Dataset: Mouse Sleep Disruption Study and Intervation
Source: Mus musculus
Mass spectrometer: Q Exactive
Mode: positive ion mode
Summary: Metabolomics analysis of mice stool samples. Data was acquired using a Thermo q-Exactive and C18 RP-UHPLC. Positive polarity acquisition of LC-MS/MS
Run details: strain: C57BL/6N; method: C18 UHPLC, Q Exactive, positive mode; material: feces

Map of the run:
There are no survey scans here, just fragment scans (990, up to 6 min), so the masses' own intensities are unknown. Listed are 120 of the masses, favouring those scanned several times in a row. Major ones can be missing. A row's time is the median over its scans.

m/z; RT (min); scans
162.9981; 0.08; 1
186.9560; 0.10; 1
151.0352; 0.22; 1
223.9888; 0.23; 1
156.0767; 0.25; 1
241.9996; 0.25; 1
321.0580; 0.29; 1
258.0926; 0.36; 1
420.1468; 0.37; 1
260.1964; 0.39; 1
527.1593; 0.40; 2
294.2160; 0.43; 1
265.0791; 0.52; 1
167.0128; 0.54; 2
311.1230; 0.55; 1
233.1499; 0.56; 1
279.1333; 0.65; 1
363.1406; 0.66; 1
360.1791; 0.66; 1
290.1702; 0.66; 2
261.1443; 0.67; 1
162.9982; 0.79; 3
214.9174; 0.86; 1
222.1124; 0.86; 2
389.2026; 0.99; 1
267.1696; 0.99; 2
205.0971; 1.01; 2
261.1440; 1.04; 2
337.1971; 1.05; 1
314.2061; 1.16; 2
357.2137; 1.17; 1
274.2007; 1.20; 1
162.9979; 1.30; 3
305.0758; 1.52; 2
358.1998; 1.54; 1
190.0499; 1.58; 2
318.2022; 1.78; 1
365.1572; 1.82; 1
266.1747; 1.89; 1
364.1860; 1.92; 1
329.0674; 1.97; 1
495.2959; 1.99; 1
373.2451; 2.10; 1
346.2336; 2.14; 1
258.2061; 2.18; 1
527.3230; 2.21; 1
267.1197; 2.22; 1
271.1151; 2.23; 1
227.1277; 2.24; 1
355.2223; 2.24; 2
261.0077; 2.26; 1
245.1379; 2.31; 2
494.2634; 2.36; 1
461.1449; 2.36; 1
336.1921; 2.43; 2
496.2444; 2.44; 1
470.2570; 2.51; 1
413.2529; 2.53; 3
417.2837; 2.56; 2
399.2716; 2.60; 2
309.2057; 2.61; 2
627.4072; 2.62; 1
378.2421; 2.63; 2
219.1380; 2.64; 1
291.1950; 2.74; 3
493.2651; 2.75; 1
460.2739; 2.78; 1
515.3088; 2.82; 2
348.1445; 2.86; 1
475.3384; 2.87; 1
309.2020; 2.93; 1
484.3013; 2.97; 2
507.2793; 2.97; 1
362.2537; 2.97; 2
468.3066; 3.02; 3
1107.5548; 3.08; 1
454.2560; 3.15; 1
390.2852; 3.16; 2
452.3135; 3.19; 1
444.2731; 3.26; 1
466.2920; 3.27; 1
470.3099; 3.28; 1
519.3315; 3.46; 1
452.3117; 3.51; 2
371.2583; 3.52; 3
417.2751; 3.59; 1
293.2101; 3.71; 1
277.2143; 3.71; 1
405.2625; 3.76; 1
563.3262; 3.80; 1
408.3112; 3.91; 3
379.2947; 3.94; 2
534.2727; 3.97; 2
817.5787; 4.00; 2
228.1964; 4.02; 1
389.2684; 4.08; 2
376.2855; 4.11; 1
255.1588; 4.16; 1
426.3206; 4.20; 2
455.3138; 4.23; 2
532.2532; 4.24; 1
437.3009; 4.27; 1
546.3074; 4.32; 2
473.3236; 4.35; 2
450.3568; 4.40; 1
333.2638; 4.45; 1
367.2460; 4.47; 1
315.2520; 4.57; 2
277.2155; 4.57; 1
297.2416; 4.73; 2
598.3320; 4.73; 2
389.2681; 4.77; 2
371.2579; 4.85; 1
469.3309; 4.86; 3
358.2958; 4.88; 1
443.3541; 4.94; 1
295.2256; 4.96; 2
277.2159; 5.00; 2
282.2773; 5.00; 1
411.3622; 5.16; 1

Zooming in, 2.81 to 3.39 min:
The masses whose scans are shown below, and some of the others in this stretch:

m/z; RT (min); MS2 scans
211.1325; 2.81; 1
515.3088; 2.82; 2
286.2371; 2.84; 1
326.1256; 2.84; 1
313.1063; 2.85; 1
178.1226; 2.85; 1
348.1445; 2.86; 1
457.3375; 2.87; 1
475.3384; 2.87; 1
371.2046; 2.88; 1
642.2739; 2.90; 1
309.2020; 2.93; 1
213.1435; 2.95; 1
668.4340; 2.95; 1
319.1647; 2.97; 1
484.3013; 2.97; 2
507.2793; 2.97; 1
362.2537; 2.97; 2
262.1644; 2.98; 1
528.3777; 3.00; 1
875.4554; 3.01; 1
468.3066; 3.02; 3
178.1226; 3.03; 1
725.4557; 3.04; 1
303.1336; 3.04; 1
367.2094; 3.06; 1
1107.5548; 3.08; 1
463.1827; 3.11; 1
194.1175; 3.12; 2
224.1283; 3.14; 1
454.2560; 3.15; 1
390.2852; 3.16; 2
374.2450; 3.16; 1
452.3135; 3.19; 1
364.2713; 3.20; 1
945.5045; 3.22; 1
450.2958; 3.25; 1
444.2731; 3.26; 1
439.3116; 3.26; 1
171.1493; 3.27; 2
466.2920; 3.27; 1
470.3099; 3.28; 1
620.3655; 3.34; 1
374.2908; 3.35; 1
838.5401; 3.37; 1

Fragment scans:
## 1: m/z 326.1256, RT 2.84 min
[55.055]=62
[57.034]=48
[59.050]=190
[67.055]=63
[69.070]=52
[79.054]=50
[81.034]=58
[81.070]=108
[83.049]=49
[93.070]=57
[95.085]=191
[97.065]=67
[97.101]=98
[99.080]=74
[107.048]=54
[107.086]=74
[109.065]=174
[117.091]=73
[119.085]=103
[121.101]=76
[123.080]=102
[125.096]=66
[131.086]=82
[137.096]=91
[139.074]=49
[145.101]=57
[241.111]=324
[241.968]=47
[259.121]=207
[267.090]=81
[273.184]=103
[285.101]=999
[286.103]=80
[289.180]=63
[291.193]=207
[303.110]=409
Small ions: 145.101 C11H13+, 131.086 C10H11+, 121.101 C9H13+, 119.085 C9H11+, 107.086 C8H11+, 97.101 C7H13+, 95.085 C7H11+, 93.070 C7H9+, 81.070 C6H9+, 79.054 C6H7+, 69.070 C5H9+, 67.055 C5H7+, 59.050 C3H7O+, 55.055 C4H7+.

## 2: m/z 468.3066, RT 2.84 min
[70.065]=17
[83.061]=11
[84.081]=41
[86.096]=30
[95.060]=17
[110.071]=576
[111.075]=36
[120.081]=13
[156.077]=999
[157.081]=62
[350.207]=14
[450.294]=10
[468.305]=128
The ion is C24H42N3O6+.
Peak assignments: 84.081 C5H10N+; 110.071 C5H8N3+; 156.077 C6H10N3O2+; 468.305 C24H42N3O6+ precursor

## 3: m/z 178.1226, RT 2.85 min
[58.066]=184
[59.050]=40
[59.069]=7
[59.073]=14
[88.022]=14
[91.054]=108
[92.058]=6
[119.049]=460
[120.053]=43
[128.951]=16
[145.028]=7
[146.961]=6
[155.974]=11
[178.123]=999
The ion is C11H16NO+.
Peak assignments: 58.066 C3H8N+; 59.050 C3H7O+; 91.054 C7H7+ (loss of C4H9NO); 119.049 C8H7O+ (loss of C3H9N); 178.123 C11H16NO+ precursor
Ranked candidates for C11H16NO [M]+: (3-formylphenyl)methyl-trimethylazanium, C[N+](C)(C)Cc1cccc(C=O)c1, p=34%; (2-formylphenyl)methyl-trimethylazanium, C[N+](C)(C)Cc1ccccc1C=O, p=27%; trimethyl(phenacyl)azanium, C[N+](C)(C)CC(=O)c1ccccc1, p=16%; (4-formylphenyl)methyl-trimethylazanium, C[N+](C)(C)Cc1ccc(C=O)cc1, p=4%; not listed, p=19%

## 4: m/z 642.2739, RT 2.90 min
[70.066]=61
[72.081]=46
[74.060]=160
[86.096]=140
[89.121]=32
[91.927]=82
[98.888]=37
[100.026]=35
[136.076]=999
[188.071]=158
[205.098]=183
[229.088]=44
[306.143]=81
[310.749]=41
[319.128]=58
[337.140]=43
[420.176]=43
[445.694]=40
C31H40N5O10+; most likely C31H39N5O10 as [M+H]+. No structure assigned. Likely class: Carboxylic acids and derivatives.
Peak assignments: 70.066 C4H8N+; 72.081 C4H10N+; 74.060 C3H8NO+; 86.096 C5H12N+; 136.076 C8H10NO+; 188.071 C11H10NO2+; 205.098 C11H13N2O2+; 306.143 C15H20N3O4+; 319.128 C16H19N2O5+; 337.140 C16H21N2O6+; 420.176 C20H26N3O7+
Ranked candidates for C31H39N5O10 [M+H]+: CC(O)C(=O)NC(C(=O)NC(Cc1ccc(O)cc1)C(=O)NC(C(=O)NC(Cc1c[nH]c2ccccc12)C(=O)O)C(C)O)C(C)O (in silico), p=21%; not listed, p=79%

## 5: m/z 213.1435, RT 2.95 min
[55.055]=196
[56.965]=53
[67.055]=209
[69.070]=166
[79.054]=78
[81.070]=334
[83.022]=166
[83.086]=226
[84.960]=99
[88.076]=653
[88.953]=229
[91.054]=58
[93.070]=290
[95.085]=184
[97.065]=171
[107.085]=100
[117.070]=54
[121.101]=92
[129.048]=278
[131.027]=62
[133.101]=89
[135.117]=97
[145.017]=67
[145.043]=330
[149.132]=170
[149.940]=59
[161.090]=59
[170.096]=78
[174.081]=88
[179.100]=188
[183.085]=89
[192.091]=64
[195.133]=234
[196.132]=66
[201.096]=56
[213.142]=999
Precursor loses H2O to 195.133. Small ions: 149.132 C11H17+, 135.117 C10H15+, 121.101 C9H13+, 107.085 C8H11+, 95.085 C7H11+, 93.070 C7H9+, 83.086 C6H11+, 81.070 C6H9+, 79.054 C6H7+, 69.070 C5H9+, 67.055 C5H7+, 55.055 C4H7+.

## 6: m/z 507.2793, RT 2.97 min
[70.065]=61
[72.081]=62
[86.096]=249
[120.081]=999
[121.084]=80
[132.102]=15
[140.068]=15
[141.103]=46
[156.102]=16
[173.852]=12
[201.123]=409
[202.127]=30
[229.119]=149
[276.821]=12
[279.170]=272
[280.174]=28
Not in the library, but it fragments like Glu-Val-Phe (CC(C)C(NC(=O)C(N)CCC(=O)O)C(=O)NC(Cc1ccccc1)C(=O)O) offset by +113.0841 = +C6H11NO. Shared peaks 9, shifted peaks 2. Ion C25H39N4O7+, neutral C25H38N4O7. Treat the relationship as a lead only.
Peak assignments: 70.065 C4H8N+; 72.081 C4H10N+; 86.096 C5H12N+; 120.081 C8H10N+; 156.102 C8H14NO2+; 201.123 C9H17N2O3+; 229.119 C10H17N2O4+; 279.170 C15H23N2O3+

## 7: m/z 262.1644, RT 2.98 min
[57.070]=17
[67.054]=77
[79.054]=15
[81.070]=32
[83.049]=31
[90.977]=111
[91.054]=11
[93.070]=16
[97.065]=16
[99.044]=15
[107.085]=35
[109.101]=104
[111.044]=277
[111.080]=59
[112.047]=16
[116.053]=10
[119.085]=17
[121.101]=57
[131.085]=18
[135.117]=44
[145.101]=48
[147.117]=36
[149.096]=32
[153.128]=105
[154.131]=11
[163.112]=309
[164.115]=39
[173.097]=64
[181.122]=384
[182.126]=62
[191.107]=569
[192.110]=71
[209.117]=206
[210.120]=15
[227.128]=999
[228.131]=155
C12H24NO5+; most likely C12H20O5 as [M+NH4]+. No structure assigned.
Peak assignments: 67.054 C5H7+; 109.101 C8H13+; 111.044 C6H7O2+; 111.080 C7H11O+; 121.101 C9H13+; 135.117 C10H15+; 145.101 C11H13+; 153.128 C10H17O+; 163.112 C11H15O+; 173.097 C12H13O+; 181.122 C11H17O2+; 191.107 C12H15O2+; 209.117 C12H17O3+ (loss of 2 H2O + NH3); 227.128 C12H19O4+ (loss of H2O + NH3)

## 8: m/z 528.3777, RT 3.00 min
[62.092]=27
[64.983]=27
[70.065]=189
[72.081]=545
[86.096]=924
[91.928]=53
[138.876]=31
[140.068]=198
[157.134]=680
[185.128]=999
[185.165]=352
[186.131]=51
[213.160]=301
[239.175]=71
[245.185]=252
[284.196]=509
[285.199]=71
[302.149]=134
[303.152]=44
C26H50N5O6+; most likely C26H49N5O6 as [M+H]+. No structure assigned.
Peak assignments: 70.065 C4H8N+; 72.081 C4H10N+; 86.096 C5H12N+; 157.134 C8H17N2O+; 185.128 C9H17N2O2+; 185.165 C10H21N2O+; 213.160 C11H21N2O2+; 239.175 C13H23N2O2+; 245.185 C12H25N2O3+; 284.196 C14H26N3O3+; 302.149 C13H22N2O6+•

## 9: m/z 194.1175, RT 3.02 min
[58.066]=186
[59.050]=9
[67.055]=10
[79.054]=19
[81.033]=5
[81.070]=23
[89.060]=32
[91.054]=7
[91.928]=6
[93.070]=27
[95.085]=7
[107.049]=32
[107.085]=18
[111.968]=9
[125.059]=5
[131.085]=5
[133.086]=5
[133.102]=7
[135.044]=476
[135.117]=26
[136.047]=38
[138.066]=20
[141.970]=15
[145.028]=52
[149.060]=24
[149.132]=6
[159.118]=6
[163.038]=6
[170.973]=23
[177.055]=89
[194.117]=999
The ion is C11H16NO2+.
Peak assignments: 58.066 C3H8N+; 81.070 C6H9+; 93.070 C7H9+; 107.049 C7H7O+ (loss of C4H9NO); 135.044 C8H7O2+ (loss of C3H9N); 135.117 C10H15+ (loss of CHNO2); 149.060 C9H9O2+ (loss of C2H7N); 194.117 C11H16NO2+ precursor
Ranked candidates for C11H16NO2 [M]+: (4-carboxyphenyl)methyl-trimethylazanium, C[N+](C)(C)Cc1ccc(C(=O)O)cc1, p=15%; not listed, p=85%

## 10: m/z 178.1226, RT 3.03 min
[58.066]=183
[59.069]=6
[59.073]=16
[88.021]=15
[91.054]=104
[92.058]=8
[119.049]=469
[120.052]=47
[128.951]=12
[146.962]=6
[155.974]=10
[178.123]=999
The ion is C11H16NO+.
Peak assignments: 58.066 C3H8N+; 91.054 C7H7+ (loss of C4H9NO); 119.049 C8H7O+ (loss of C3H9N); 178.123 C11H16NO+ precursor
Ranked candidates for C11H16NO [M]+: (3-formylphenyl)methyl-trimethylazanium, C[N+](C)(C)Cc1cccc(C=O)c1, p=34%; (2-formylphenyl)methyl-trimethylazanium, C[N+](C)(C)Cc1ccccc1C=O, p=27%; trimethyl(phenacyl)azanium, C[N+](C)(C)CC(=O)c1ccccc1, p=16%; (4-formylphenyl)methyl-trimethylazanium, C[N+](C)(C)Cc1ccc(C=O)cc1, p=4%; not listed, p=19%

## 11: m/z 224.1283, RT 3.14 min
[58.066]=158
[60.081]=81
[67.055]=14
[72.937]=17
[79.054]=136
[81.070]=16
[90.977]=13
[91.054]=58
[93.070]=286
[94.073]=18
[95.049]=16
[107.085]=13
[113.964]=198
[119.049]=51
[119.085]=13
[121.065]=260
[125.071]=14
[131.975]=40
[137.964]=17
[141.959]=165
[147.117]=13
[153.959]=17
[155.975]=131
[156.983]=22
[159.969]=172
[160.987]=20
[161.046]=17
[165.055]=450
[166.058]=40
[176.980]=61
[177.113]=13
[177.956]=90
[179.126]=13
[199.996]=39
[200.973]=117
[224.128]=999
The ion is C12H18NO3+.
Peak assignments: 58.066 C3H8N+; 60.081 C3H10N+; 79.054 C6H7+; 91.054 C7H7+; 93.070 C7H9+; 119.049 C8H7O+; 121.065 C8H9O+; 165.055 C9H9O3+ (loss of C3H9N); 224.128 C12H18NO3+ precursor

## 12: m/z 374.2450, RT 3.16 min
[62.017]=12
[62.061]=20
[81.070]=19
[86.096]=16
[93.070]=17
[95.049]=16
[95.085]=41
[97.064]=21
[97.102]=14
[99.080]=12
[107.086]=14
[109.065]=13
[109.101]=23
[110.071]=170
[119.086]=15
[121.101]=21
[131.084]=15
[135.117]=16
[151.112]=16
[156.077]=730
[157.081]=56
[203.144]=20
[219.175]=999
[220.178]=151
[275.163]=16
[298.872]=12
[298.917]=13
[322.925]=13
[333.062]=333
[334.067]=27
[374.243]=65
C21H32N3O3+; most likely C21H31N3O3 as [M+H]+. No structure assigned. Likely class: Carboxylic acids and derivatives.
Peak assignments: 95.085 C7H11+; 110.071 C5H8N3+; 156.077 C6H10N3O2+; 219.175 C15H23O+; 374.243 C21H32N3O3+ precursor
Ranked candidates for C21H31N3O3 [M+H]+: CC(C)(C)c1cc(CNC(Cc2cnc[nH]2)C(=O)O)cc(C(C)(C)C)c1O (in silico), p=20%; not listed, p=80%

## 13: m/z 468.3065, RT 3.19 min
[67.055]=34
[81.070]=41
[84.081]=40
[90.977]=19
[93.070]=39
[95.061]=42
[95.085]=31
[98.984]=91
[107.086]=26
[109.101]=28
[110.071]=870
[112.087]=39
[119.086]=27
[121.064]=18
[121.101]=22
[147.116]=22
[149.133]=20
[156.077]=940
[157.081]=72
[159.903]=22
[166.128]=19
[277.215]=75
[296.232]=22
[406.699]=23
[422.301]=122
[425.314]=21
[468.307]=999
C24H42N3O6+; most likely C24H41N3O6 as [M+H]+. No structure assigned.
Peak assignments: 81.070 C6H9+; 84.081 C5H10N+; 93.070 C7H9+; 95.061 C5H7N2+; 110.071 C5H8N3+; 112.087 C5H10N3+; 156.077 C6H10N3O2+; 422.301 C23H40N3O4+ (loss of CH2O2); 468.307 C24H42N3O6+ precursor

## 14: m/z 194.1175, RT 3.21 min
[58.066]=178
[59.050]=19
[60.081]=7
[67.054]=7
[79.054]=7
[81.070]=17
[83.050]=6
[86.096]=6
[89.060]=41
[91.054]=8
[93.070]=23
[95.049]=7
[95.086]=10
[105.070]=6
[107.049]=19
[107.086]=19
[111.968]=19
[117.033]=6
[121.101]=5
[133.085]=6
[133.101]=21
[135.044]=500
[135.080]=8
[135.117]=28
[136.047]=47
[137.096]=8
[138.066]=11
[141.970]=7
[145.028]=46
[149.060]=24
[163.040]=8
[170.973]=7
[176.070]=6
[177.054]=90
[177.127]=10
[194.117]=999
The ion is C11H16NO2+.
Peak assignments: 58.066 C3H8N+; 93.070 C7H9+; 133.101 C10H13+ (loss of CH3NO2); 135.044 C8H7O2+ (loss of C3H9N); 135.117 C10H15+ (loss of CHNO2); 149.060 C9H9O2+ (loss of C2H7N); 194.117 C11H16NO2+ precursor
Ranked candidates for C11H16NO2 [M]+: (4-carboxyphenyl)methyl-trimethylazanium, C[N+](C)(C)Cc1ccc(C(=O)O)cc1, p=15%; not listed, p=85%

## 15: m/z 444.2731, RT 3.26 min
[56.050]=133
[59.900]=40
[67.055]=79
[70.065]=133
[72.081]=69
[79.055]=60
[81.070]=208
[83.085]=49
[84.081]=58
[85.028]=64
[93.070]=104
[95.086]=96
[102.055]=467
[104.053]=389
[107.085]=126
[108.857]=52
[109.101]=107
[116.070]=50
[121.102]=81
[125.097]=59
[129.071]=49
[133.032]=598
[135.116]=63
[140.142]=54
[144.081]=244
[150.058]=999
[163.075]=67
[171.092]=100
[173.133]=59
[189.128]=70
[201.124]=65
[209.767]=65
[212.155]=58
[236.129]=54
Small ions: 173.133 C13H17+, 144.081 C10H10N+, 140.142 C9H18N+, 135.116 C10H15+, 125.097 C8H13O+, 121.102 C9H13+, 116.070 C5H10NO2+, 109.101 C8H13+, 107.085 C8H11+, 102.055 C4H8NO2+, 95.086 C7H11+, 93.070 C7H9+, 85.028 C4H5O2+, 84.081 C5H10N+, 81.070 C6H9+, 79.055 C6H7+, 72.081 C4H10N+, 70.065 C4H8N+, 67.055 C5H7+, 56.050 C3H6N+.

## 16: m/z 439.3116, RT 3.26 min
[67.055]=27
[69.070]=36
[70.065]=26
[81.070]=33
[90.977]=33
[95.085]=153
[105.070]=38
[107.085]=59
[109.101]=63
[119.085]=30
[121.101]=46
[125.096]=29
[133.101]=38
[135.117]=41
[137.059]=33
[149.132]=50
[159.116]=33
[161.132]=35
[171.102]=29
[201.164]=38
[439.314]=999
Tentative composition C22H44N2NaO5+. Another ion of the same compound would help confirm this.
Peak assignments: 67.055 C5H7+; 69.070 C5H9+; 70.065 C4H8N+; 81.070 C6H9+; 95.085 C7H11+; 105.070 C8H9+; 107.085 C8H11+; 109.101 C8H13+; 119.085 C9H11+; 121.101 C9H13+; 125.096 C8H13O+; 133.101 C10H13+; 135.117 C10H15+; 137.059 C8H9O2+; 149.132 C11H17+; 159.116 C12H15+; 161.132 C12H17+; 171.102 C9H15O3+; 201.164 C15H21+; 439.314 C22H44N2NaO5+ precursor

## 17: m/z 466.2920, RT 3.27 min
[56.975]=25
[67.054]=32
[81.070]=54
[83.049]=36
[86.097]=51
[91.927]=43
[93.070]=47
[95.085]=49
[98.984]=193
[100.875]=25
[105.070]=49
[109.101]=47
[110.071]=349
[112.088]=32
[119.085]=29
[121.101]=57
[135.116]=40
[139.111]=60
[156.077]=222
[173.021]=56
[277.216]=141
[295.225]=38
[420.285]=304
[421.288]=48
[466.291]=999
Candidate ion formulas, none certain: C24H40N3O6+ 0.37. Precursor loses CH2O2 to 420.285. Small ions: 135.116 C10H15+, 121.101 C9H13+, 119.085 C9H11+, 109.101 C8H13+, 105.070 C8H9+, 95.085 C7H11+, 93.070 C7H9+, 86.097 C5H12N+, 81.070 C6H9+, 67.054 C5H7+.

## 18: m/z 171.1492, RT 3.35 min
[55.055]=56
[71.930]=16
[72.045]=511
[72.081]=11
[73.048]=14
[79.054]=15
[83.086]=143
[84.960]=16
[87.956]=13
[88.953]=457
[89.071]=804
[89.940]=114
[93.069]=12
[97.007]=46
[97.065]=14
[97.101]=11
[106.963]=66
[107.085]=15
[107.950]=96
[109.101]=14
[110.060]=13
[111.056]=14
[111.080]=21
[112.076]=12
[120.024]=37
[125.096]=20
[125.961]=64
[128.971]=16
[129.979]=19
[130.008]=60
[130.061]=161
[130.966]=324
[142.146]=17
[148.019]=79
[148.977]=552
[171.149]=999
The ion is C9H19N2O+.

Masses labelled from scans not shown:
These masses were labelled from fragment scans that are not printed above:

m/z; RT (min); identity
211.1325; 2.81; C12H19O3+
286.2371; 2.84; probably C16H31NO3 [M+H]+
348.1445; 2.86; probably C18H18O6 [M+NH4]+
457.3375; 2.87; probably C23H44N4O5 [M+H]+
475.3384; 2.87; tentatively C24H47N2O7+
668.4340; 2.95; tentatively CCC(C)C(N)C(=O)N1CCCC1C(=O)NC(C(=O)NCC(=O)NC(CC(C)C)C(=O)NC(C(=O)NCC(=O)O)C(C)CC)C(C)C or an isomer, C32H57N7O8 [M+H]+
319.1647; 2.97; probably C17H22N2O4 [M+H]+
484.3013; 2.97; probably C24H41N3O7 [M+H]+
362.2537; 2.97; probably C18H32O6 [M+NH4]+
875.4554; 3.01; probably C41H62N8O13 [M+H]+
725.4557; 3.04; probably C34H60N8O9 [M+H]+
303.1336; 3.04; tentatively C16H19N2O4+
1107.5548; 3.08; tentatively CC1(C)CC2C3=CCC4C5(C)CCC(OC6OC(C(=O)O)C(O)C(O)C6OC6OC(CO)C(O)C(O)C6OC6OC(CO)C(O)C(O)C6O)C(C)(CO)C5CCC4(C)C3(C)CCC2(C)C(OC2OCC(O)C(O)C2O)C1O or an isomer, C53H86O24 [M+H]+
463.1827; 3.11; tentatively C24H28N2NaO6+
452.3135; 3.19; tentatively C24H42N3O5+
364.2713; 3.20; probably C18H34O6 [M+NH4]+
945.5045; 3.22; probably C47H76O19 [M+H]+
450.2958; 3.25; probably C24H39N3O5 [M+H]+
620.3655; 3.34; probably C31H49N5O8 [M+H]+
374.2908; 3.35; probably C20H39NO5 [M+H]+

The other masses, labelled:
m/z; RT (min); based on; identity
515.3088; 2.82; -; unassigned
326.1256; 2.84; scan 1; unassigned
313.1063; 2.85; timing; probably [M+H-H2O]+ of the molecule that gives 348.1445 (C18H18O6)
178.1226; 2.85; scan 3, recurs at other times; C11H16NO+ (perhaps background, or a peak's tail)
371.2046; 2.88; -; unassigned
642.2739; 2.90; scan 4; probably C31H39N5O10 [M+H]+
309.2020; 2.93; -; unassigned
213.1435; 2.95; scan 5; unassigned
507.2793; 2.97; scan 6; C25H39N4O7+
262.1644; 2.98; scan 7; probably C12H20O5 [M+NH4]+
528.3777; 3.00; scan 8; probably C26H49N5O6 [M+H]+
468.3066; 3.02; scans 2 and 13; probably C24H41N3O6 [M+H]+
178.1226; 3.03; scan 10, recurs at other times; C11H16NO+ (perhaps background, or a peak's tail)
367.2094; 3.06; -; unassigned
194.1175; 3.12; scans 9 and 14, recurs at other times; C11H16NO2+ (perhaps background, or a peak's tail)
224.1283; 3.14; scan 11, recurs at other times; C12H18NO3+ (perhaps background, or a peak's tail)
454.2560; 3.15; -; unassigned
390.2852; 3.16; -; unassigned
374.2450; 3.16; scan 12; probably C21H31N3O3 [M+H]+
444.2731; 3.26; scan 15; unassigned
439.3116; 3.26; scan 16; tentatively C22H44N2NaO5+
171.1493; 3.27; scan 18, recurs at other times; probably C9H19N2O+ (perhaps background, or a peak's tail)
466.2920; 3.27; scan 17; unassigned
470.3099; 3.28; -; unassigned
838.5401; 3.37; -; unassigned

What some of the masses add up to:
- At 2.86 min, 2 masses probably come from one molecule, C18H18O6: 348.1445 [M+NH4]+ and 313.1063 [M+H-H2O]+.